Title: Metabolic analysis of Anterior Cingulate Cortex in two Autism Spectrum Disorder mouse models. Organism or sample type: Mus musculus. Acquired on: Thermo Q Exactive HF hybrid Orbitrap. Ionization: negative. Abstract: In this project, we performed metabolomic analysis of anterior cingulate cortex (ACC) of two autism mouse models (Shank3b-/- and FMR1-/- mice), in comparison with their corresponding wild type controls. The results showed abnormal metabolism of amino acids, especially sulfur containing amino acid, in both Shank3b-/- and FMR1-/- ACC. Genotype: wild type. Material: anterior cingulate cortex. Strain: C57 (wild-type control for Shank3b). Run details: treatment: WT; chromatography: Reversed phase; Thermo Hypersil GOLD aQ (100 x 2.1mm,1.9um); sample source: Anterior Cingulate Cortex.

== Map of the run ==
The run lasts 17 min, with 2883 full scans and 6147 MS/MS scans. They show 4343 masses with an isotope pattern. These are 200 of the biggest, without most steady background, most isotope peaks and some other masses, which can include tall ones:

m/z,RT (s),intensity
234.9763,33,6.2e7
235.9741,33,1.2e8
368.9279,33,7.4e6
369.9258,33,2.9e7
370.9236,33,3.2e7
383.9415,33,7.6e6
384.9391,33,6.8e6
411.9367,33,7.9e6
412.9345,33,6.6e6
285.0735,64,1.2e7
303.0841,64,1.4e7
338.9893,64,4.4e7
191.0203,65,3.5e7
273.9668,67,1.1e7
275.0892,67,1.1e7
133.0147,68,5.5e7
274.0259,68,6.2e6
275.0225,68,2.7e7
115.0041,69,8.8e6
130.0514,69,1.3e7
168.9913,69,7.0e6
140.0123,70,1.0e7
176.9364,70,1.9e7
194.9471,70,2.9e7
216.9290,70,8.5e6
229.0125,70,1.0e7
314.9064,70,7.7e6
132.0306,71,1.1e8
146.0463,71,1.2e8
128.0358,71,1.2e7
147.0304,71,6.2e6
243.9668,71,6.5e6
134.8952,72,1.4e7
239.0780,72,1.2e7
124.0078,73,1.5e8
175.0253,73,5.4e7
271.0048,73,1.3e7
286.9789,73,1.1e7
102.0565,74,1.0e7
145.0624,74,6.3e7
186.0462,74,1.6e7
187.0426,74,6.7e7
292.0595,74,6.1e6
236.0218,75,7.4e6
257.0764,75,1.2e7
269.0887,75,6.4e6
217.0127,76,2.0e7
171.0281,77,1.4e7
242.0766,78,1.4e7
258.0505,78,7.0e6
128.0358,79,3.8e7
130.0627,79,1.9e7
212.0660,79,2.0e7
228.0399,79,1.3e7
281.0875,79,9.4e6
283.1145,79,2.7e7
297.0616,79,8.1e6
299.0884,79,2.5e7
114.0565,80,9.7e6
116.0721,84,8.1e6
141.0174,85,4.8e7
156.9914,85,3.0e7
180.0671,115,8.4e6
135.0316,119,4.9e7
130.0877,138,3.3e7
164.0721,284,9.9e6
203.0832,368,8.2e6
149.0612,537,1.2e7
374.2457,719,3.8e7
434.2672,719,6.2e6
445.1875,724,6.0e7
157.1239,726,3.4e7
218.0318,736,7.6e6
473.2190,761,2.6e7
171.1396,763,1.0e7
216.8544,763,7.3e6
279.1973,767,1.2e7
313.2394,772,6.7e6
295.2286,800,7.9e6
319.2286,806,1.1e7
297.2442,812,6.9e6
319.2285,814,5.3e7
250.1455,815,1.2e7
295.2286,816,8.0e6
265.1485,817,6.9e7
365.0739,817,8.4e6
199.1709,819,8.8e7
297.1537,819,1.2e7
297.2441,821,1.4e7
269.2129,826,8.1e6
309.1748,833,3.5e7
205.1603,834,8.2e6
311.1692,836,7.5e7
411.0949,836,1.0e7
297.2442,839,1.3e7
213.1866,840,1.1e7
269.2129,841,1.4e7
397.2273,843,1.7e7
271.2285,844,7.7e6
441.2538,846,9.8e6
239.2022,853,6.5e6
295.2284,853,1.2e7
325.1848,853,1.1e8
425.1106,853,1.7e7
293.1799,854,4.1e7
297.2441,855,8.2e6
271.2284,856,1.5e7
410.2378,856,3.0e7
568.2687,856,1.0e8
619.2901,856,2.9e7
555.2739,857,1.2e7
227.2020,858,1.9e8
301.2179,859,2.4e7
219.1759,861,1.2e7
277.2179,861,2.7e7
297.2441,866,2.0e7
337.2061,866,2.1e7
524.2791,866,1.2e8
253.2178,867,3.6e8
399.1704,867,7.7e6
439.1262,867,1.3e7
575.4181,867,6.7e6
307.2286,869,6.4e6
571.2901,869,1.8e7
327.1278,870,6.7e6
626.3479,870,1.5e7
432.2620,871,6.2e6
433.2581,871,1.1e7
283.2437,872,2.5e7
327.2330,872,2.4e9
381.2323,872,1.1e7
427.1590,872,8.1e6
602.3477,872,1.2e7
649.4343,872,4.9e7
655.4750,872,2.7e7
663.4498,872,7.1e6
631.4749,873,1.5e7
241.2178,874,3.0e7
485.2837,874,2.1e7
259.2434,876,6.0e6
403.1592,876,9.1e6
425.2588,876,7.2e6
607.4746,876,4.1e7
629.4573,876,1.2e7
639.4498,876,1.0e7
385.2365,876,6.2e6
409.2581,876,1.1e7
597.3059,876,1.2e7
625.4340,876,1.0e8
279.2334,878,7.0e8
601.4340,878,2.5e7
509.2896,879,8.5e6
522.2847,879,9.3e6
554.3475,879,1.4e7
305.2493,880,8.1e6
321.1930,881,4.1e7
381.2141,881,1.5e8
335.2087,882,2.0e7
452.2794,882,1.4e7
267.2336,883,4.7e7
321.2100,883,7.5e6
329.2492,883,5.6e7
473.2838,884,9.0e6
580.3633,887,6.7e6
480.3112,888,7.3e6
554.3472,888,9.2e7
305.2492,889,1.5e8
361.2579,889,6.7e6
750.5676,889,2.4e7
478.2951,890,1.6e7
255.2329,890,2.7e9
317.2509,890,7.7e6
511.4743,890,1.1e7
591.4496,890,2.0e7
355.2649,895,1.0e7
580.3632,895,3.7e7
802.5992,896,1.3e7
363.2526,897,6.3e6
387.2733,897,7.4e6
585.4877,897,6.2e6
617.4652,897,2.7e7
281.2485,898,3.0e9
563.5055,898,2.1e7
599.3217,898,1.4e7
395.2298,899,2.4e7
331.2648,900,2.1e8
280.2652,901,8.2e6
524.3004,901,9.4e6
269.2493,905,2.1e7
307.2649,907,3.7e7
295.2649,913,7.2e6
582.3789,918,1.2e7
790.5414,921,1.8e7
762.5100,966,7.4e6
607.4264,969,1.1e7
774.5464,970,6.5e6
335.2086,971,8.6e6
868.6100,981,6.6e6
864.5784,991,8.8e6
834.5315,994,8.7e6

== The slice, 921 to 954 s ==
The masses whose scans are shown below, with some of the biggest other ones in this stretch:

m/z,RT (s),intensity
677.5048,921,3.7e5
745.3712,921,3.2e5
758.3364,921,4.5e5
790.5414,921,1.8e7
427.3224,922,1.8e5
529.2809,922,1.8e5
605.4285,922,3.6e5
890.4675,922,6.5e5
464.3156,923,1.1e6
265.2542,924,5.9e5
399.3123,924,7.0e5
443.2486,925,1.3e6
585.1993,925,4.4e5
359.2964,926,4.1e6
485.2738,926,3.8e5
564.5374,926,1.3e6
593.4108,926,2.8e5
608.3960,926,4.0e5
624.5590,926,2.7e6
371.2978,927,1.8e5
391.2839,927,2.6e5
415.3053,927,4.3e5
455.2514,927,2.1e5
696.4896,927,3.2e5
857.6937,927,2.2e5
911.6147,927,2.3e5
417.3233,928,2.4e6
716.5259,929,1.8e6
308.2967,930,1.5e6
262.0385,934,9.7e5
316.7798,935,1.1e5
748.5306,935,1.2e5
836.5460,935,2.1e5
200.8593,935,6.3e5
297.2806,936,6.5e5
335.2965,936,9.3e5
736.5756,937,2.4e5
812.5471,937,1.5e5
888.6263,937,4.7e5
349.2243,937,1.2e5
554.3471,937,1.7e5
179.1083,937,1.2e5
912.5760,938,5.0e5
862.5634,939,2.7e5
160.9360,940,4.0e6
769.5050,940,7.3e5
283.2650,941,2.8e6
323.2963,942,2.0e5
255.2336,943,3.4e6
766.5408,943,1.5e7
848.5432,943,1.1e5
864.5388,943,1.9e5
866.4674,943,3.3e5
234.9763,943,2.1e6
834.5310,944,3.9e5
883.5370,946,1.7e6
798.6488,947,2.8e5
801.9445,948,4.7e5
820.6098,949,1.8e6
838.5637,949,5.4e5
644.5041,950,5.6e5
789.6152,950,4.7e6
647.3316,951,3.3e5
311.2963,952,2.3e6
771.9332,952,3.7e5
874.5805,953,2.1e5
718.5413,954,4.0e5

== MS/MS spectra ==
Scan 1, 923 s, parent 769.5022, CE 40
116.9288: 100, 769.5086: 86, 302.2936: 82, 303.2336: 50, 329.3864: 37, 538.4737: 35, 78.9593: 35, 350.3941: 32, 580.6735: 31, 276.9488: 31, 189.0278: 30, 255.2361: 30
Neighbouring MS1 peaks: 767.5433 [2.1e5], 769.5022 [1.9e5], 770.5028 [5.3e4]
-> Composition C42H74O10P-; not identified further. A better scan would help confirm this. Some main peaks are unassigned, so the spectrum may be mixed.

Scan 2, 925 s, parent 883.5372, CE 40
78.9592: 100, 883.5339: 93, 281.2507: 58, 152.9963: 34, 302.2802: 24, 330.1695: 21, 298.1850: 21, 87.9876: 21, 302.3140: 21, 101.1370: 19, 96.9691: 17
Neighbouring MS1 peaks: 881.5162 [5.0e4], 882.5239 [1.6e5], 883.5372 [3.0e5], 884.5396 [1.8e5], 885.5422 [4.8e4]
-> A weak lead: PI 38:5, C47H81O13P, [M-H]-.
Peak assignments: 78.9592 = O3P-; 96.9691 = H2O4P-; 152.9963 = C3H6O5P-; 330.1695 = C16H26O7-•; 883.5339 = precursor

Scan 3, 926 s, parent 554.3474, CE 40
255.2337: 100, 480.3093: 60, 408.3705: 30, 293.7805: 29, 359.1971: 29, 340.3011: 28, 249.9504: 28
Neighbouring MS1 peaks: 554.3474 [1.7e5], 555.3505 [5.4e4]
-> Ion formula probably C26H53NO9P-.

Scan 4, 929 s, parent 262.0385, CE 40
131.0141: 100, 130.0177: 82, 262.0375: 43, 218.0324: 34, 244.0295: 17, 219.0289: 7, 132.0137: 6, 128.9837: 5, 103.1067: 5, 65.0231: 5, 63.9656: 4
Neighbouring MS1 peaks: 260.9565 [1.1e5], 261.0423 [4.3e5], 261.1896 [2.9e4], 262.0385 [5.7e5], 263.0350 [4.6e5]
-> Reads as metal adduct ion.

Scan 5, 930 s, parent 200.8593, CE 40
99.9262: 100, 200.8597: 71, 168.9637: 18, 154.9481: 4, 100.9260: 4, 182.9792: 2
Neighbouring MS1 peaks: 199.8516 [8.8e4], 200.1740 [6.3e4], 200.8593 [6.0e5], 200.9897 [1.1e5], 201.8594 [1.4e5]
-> Reads as inorganic or metal-containing ion.

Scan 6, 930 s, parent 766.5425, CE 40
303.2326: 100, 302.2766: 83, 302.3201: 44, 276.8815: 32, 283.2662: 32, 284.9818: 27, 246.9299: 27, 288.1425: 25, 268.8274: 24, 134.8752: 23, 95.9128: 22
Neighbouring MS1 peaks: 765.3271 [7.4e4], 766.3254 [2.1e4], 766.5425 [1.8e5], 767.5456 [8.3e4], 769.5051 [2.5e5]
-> Ion formula probably C43H77NO8P-.

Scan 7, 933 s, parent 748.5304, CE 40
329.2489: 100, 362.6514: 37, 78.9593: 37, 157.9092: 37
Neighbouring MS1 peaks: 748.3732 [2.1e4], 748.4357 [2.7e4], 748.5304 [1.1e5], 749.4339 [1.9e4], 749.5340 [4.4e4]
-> Probably PE O-38:6, C43H76NO7P, as [M-H]-.
Peak assignments: 78.9593 = O3P-; 329.2489 = C22H33O2-

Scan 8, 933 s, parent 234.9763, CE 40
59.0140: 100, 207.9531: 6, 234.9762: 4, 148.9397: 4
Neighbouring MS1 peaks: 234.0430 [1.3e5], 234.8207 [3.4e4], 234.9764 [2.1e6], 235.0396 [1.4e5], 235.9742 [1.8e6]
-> Formula candidates: C6H4ClN2O6- 0.11. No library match.

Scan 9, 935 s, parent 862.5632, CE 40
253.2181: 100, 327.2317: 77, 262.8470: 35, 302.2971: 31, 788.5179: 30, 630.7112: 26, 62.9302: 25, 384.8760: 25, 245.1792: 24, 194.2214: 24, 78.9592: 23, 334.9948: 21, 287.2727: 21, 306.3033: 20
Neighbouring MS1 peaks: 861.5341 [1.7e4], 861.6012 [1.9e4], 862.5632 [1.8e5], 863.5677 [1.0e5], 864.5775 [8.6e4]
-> Lipid PC 38:7 (C46H78NO8P, [M+CH3COO]-); chains and positions are not fixed.

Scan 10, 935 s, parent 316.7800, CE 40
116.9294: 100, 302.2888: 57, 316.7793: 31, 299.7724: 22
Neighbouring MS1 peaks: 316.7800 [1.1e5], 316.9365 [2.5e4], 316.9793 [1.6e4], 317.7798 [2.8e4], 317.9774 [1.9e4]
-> Reads as inorganic or metal-containing ion.

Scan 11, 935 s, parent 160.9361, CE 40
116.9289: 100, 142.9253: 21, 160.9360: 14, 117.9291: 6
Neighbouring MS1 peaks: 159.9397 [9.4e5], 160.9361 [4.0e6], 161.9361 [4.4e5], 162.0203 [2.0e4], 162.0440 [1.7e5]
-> Reads as inorganic or metal-containing ion.

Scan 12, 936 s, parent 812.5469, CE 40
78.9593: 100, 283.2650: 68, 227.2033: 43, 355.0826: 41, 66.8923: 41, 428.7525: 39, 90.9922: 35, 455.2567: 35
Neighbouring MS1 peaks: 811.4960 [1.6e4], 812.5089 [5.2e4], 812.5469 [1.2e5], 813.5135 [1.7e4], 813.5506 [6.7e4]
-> Ion formula probably C44H79NO10P-. Class: Glycerophospholipids.
Peak assignments: 78.9593 = O3P-; 227.2033 = C14H27O2-; 283.2650 = C18H35O2-; 355.0826 = C19H15O7-

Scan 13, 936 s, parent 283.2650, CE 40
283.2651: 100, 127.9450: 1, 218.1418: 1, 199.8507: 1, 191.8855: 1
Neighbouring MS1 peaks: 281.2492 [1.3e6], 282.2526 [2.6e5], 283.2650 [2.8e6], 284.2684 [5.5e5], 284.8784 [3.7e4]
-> Composition C18H35O2-; not identified further.

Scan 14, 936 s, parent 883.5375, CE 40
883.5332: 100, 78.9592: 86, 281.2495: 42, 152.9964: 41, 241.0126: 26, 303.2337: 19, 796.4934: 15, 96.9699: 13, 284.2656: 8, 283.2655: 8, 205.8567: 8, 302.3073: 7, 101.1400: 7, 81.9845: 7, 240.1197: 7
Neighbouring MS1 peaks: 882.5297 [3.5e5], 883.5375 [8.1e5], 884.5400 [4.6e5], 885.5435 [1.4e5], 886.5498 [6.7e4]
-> phosphatidylinositol; PI 18:1_20:4; C47H81O13P; [M-H]-.
Peak assignments: 78.9592 = O3P-; 96.9699 = H2O4P-; 152.9964 = C3H6O5P-; 241.0126 = C6H10O8P-; 281.2495 = C18H33O2-; 283.2655 = C18H35O2-; 303.2337 = C20H31O2-; 796.4934 = C43H73O11P-•; 883.5332 = precursor

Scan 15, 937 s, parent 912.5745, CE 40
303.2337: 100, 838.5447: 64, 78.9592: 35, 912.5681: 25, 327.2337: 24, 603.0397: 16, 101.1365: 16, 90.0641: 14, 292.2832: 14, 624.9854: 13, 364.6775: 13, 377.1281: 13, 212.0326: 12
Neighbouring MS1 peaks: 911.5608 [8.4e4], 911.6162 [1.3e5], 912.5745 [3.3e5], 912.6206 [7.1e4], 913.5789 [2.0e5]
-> Probably PC 42:10, C50H80NO8P, as [M+CH3COO]-.
Peak assignments: 78.9592 = O3P-; 212.0326 = C5H11NO6P-; 303.2337 = C20H31O2-; 327.2337 = C22H31O2-; 377.1281 = C22H19NO5-•; 912.5681 = precursor

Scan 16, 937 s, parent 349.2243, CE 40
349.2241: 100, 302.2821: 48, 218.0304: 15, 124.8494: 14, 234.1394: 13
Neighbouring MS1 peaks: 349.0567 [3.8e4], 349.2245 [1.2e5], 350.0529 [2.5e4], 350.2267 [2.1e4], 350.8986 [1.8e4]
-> Ion formula probably C17H33O7-. A better scan would help confirm this.

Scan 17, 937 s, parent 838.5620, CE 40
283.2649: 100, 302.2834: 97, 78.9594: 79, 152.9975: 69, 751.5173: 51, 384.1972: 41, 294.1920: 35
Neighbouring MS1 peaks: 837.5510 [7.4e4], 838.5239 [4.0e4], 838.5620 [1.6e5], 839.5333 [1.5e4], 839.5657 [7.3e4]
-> Ion formula probably C46H81NO10P-.
Peak assignments: 78.9594 = O3P-; 283.2649 = C18H35O2-; 384.1972 = C26H26NO2-

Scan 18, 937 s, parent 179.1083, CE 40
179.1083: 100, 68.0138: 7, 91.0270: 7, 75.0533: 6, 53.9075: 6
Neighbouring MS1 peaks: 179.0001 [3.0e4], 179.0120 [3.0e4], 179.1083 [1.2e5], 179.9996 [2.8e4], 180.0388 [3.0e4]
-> Ion formula probably C11H15O2-.

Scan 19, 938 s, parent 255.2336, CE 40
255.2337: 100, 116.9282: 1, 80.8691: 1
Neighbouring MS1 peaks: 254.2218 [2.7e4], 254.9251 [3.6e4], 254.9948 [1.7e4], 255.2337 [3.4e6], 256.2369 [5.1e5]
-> Ion formula probably C16H31O2-. A better scan would help confirm this.

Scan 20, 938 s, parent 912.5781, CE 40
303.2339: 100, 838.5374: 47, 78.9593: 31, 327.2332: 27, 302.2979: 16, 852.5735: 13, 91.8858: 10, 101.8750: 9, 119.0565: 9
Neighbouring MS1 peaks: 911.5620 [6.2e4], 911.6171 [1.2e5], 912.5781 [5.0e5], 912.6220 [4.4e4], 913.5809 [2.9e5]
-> PC 20:4_22:6, C50H80NO8P, [M+CH3COO]-; phosphatidylcholine by its class-specific fragments. Double-bond positions are not determined.
Peak assignments: 78.9593 = O3P-; 302.2979 = C22H38-•; 303.2339 = C20H31O2-; 327.2332 = C22H31O2-

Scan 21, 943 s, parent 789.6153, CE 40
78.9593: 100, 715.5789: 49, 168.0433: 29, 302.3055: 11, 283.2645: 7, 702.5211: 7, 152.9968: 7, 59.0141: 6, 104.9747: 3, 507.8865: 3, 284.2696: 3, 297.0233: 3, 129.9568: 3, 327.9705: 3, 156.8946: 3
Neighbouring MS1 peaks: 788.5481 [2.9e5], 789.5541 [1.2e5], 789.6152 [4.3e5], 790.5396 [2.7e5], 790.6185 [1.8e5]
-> Lipid SM 36:1;O2 (C41H83N2O6P, [M+CH3COO]-); chains and positions are not fixed.
Peak assignments: 59.0141 = C2H3O2-; 78.9593 = O3P-; 152.9968 = C3H6O5P-; 168.0433 = C4H11NO4P-; 283.2645 = C18H35O2-; 715.5789 = C40H80N2O6P- (C3H6O2 lost)

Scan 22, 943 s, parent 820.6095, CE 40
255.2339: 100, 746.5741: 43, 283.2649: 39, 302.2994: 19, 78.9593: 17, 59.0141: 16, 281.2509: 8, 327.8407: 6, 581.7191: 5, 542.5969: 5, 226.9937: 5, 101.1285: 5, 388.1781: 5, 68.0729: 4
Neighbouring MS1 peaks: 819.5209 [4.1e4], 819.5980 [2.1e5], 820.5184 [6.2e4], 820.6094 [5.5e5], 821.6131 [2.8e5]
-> [M+CH3COO]- of PC 16:0_18:0, C42H84NO8P (rule-based lipid annotation). The spectrum gives chain length, not branching or attachment site.
Peak assignments: 59.0141 = C2H3O2-; 78.9593 = O3P-; 255.2339 = C16H31O2-; 283.2649 = C18H35O2-; 746.5741 = C41H81NO8P- (C3H6O2 lost)

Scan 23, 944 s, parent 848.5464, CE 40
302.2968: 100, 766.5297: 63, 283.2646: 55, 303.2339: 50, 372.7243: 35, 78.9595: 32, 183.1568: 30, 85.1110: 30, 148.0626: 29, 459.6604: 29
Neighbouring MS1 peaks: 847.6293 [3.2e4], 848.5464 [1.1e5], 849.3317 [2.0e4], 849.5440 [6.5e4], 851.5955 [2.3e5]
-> Ion formula probably C47H79NO10P-.

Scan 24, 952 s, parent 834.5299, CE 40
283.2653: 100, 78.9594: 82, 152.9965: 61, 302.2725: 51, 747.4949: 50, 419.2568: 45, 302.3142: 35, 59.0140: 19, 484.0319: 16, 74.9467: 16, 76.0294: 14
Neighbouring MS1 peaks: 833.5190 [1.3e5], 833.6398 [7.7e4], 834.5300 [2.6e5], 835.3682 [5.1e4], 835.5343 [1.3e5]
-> C46H77NO10P-; most likely C46H78NO10P as [M-H]-. No structure assigned. Class: Glycerophospholipids.
Peak assignments: 59.0140 = C2H3O2-; 78.9594 = O3P-; 152.9965 = C3H6O5P-; 283.2653 = C18H35O2-; 419.2568 = C21H40O6P-

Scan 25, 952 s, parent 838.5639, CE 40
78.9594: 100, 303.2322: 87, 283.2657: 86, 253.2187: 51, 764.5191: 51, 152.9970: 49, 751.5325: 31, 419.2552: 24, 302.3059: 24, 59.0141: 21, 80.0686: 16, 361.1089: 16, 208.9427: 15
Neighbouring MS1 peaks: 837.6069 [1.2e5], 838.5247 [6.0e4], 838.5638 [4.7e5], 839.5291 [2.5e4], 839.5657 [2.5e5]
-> Lipid PS 40:4 (C46H82NO10P, [M-H]-); chains and positions are not fixed.
Peak assignments: 59.0141 = C2H3O2-; 78.9594 = O3P-; 152.9970 = C3H6O5P-; 253.2187 = C16H29O2-; 283.2657 = C18H35O2-; 361.1089 = C22H17O5-; 751.5325 = C43H76O8P- (C3H5NO2 lost)

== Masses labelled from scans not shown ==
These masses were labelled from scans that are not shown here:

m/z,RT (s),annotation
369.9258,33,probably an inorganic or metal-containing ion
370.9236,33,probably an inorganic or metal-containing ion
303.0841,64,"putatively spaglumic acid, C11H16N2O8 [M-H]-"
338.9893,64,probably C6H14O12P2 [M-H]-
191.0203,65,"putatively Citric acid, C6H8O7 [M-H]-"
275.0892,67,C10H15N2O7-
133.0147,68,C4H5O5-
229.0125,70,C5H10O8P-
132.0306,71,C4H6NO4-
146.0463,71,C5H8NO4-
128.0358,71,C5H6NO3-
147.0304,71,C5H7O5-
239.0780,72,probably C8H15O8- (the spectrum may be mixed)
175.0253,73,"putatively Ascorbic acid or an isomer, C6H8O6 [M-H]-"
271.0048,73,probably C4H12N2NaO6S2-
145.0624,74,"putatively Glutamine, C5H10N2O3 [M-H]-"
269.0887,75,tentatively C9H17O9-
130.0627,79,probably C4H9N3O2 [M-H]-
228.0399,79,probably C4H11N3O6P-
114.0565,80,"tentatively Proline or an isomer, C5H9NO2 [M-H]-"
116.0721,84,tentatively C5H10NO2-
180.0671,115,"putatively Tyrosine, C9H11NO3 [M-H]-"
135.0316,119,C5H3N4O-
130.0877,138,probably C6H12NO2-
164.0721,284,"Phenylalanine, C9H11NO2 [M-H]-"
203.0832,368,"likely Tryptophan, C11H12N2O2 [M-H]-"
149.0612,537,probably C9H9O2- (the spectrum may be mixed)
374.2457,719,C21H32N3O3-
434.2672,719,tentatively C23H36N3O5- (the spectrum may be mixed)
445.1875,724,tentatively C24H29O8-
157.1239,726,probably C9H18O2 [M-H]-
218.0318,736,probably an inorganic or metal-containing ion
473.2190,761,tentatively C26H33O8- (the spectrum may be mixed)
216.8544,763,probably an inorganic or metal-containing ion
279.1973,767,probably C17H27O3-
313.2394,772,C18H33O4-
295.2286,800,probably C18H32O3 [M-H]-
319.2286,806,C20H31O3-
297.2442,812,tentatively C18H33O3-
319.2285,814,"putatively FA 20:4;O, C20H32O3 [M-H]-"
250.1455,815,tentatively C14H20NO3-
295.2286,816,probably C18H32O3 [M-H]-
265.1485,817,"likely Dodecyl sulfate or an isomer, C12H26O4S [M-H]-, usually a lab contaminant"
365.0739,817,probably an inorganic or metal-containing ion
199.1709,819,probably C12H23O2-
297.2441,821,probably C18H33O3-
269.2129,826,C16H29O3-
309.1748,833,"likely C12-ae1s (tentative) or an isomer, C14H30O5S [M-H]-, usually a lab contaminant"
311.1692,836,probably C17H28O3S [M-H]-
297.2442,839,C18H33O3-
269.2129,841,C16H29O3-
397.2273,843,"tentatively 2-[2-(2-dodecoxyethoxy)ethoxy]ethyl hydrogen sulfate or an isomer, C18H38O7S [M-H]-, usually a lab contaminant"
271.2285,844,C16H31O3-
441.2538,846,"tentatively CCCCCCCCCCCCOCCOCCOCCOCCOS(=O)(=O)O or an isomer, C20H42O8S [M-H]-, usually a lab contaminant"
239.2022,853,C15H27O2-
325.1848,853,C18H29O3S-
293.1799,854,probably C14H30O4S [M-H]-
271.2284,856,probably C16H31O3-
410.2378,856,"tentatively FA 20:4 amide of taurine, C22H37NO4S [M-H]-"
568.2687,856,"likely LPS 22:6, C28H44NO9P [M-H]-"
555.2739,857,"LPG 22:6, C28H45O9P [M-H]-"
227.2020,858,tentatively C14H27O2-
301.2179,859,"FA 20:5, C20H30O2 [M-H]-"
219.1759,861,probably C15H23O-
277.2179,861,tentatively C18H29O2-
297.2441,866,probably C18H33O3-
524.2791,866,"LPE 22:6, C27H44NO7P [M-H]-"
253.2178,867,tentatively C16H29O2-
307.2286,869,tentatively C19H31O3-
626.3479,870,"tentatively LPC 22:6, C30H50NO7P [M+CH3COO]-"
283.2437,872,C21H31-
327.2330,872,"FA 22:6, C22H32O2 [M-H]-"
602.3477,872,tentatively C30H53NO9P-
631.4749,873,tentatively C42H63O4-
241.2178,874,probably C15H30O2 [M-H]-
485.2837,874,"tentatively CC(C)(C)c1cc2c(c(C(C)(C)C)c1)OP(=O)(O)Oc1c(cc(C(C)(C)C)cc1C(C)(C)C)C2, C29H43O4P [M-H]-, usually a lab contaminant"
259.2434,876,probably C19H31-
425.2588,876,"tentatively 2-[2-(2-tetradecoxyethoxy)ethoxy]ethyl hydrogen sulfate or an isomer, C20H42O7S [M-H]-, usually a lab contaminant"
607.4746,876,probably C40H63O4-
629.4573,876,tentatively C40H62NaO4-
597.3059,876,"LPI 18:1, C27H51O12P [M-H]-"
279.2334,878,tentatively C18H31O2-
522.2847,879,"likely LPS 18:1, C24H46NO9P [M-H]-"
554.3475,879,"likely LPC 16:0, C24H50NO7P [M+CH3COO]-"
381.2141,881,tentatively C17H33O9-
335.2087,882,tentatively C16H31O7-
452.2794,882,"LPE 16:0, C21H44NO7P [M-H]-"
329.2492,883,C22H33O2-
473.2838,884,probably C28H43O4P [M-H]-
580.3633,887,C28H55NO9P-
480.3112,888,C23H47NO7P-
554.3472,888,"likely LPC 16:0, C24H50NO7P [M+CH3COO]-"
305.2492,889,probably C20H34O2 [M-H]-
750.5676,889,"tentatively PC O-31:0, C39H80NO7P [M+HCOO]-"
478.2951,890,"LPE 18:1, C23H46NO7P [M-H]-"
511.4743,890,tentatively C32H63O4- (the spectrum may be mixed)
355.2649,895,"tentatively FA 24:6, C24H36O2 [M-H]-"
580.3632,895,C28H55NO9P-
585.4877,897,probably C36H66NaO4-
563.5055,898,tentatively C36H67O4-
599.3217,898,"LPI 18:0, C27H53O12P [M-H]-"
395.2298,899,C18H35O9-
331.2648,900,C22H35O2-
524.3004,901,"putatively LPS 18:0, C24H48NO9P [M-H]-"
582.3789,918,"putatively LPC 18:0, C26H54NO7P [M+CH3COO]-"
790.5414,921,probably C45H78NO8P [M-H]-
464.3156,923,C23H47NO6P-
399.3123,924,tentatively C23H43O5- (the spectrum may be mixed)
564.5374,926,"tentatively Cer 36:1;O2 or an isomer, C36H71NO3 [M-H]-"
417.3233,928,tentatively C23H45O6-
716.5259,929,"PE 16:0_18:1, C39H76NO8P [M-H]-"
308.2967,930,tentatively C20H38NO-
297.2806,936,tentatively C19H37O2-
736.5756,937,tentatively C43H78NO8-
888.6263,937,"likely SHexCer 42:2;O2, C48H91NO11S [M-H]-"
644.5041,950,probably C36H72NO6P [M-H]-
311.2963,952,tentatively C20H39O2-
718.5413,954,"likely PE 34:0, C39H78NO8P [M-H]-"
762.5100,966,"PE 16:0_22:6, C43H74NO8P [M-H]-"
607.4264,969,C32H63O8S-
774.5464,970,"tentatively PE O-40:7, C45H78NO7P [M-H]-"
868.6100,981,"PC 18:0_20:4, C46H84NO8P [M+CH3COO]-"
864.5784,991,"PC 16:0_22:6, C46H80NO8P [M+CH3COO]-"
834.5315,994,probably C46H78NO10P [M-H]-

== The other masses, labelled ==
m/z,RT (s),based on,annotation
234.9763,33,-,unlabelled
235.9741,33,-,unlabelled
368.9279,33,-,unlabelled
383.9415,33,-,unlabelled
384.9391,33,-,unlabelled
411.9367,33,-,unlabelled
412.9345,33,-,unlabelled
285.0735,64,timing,probably [M-H-H2O]- of the molecule that gives 303.0841 (putatively spaglumic acid)
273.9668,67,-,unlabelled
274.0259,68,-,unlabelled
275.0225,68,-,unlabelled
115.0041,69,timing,probably [M-H-H2O]- of the molecule that gives 133.0147 (C4H6O5)
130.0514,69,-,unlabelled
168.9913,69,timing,probably [M+Cl]- of the molecule that gives 133.0147 (C4H6O5)
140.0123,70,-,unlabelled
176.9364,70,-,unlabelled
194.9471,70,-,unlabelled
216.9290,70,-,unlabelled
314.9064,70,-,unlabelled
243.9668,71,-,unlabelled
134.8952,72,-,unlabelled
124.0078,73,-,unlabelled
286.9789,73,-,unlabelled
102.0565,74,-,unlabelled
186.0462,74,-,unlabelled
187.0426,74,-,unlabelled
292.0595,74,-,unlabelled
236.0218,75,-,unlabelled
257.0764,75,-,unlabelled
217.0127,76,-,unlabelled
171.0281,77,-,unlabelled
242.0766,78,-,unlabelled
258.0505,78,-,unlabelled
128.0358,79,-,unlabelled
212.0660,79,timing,probably [M-H+CH3COONa]- of the molecule that gives 130.0627 (C4H9N3O2)
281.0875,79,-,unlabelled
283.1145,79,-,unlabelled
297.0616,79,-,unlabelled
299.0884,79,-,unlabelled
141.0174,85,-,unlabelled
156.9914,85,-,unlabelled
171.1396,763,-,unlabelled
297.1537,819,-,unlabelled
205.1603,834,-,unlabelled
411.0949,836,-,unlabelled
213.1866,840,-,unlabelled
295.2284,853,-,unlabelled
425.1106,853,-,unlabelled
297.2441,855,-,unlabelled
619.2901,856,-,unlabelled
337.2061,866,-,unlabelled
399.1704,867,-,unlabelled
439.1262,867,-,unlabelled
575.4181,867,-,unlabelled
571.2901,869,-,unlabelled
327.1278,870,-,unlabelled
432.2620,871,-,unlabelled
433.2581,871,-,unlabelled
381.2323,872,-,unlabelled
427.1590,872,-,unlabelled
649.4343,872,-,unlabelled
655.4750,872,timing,probably [2M-H]- of the molecule that gives 327.2330 (FA 22:6)
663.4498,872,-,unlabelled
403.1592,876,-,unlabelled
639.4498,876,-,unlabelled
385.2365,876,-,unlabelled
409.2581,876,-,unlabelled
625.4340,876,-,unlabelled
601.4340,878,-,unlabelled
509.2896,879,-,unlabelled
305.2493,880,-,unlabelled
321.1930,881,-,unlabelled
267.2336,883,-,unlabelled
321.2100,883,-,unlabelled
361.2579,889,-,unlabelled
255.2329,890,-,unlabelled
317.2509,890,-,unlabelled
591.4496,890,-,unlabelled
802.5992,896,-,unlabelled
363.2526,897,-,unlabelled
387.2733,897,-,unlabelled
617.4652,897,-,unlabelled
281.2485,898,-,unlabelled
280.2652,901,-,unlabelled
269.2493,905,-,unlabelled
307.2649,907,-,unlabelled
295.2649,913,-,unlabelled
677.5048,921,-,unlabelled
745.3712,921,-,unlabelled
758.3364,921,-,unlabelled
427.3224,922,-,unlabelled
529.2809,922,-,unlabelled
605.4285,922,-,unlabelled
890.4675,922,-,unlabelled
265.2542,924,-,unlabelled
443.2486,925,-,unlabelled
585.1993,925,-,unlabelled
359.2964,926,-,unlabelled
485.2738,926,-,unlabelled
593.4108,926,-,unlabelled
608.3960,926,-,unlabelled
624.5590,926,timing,probably [M+CH3COO]- of the molecule that gives 564.5374 (tentatively Cer 36:1;O2 or an isomer)
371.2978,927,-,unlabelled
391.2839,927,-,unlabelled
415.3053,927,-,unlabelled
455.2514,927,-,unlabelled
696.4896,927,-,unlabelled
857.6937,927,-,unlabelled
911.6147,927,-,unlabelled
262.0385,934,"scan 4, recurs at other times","probably a metal adduct ion (perhaps background, or a peak's tail)"
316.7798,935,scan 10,probably an inorganic or metal-containing ion
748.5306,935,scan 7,"likely PE O-38:6, C43H76NO7P [M-H]-"
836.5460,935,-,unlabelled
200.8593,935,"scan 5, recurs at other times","probably an inorganic or metal-containing ion (perhaps background, or a peak's tail)"
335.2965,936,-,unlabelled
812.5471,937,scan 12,tentatively C44H79NO10P-
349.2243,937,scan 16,tentatively C17H33O7-
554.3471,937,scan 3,tentatively C26H53NO9P-
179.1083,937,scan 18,tentatively C11H15O2-
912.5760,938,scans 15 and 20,"likely PC 42:10, C50H80NO8P [M+CH3COO]-"
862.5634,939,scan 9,"likely PC 38:7, C46H78NO8P [M+CH3COO]-"
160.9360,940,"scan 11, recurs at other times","probably an inorganic or metal-containing ion (perhaps background, or a peak's tail)"
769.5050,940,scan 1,probably C42H74O10P- (the spectrum may be mixed)
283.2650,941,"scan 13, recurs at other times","probably C18H35O2- (perhaps background, or a peak's tail)"
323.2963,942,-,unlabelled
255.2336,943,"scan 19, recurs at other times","tentatively C16H31O2- (perhaps background, or a peak's tail)"
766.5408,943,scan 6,tentatively C43H77NO8P-
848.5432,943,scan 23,tentatively C47H79NO10P-
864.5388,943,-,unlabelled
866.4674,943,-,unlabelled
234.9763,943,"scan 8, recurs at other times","unlabelled (perhaps background, or a peak's tail)"
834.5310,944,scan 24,probably C46H78NO10P [M-H]-
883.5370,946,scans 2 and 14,"PI 18:1_20:4, C47H81O13P [M-H]-"
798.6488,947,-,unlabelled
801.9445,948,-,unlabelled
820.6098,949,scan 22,"PC 16:0_18:0, C42H84NO8P [M+CH3COO]-"
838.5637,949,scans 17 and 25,"PS 40:4, C46H82NO10P [M-H]-"
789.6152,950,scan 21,"SM 36:1;O2, C41H83N2O6P [M+CH3COO]-"
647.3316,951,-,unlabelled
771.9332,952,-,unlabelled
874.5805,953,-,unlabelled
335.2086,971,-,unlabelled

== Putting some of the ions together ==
- At 64 s, 2 masses probably come from one molecule, putatively spaglumic acid (C11H16N2O8): 303.0841 [M-H]- and 285.0735 [M-H-H2O]-.
- At 68 s, 3 masses probably come from one molecule, C4H6O5: 133.0147 [M-H]-, 168.9913 [M+Cl]- and 115.0041 [M-H-H2O]-.
- At 79 s, 2 masses probably come from one molecule, C4H9N3O2: 130.0627 [M-H]- and 212.0660 [M-H+CH3COONa]-.
- At 872 s, 2 masses probably come from one molecule, FA 22:6 (C22H32O2): 327.2330 [M-H]- and 655.4750 [2M-H]-.
- At 926 s, 2 masses probably come from one molecule, tentatively Cer 36:1;O2 or an isomer (C36H71NO3): 564.5374 [M-H]- and 624.5590 [M+CH3COO]-.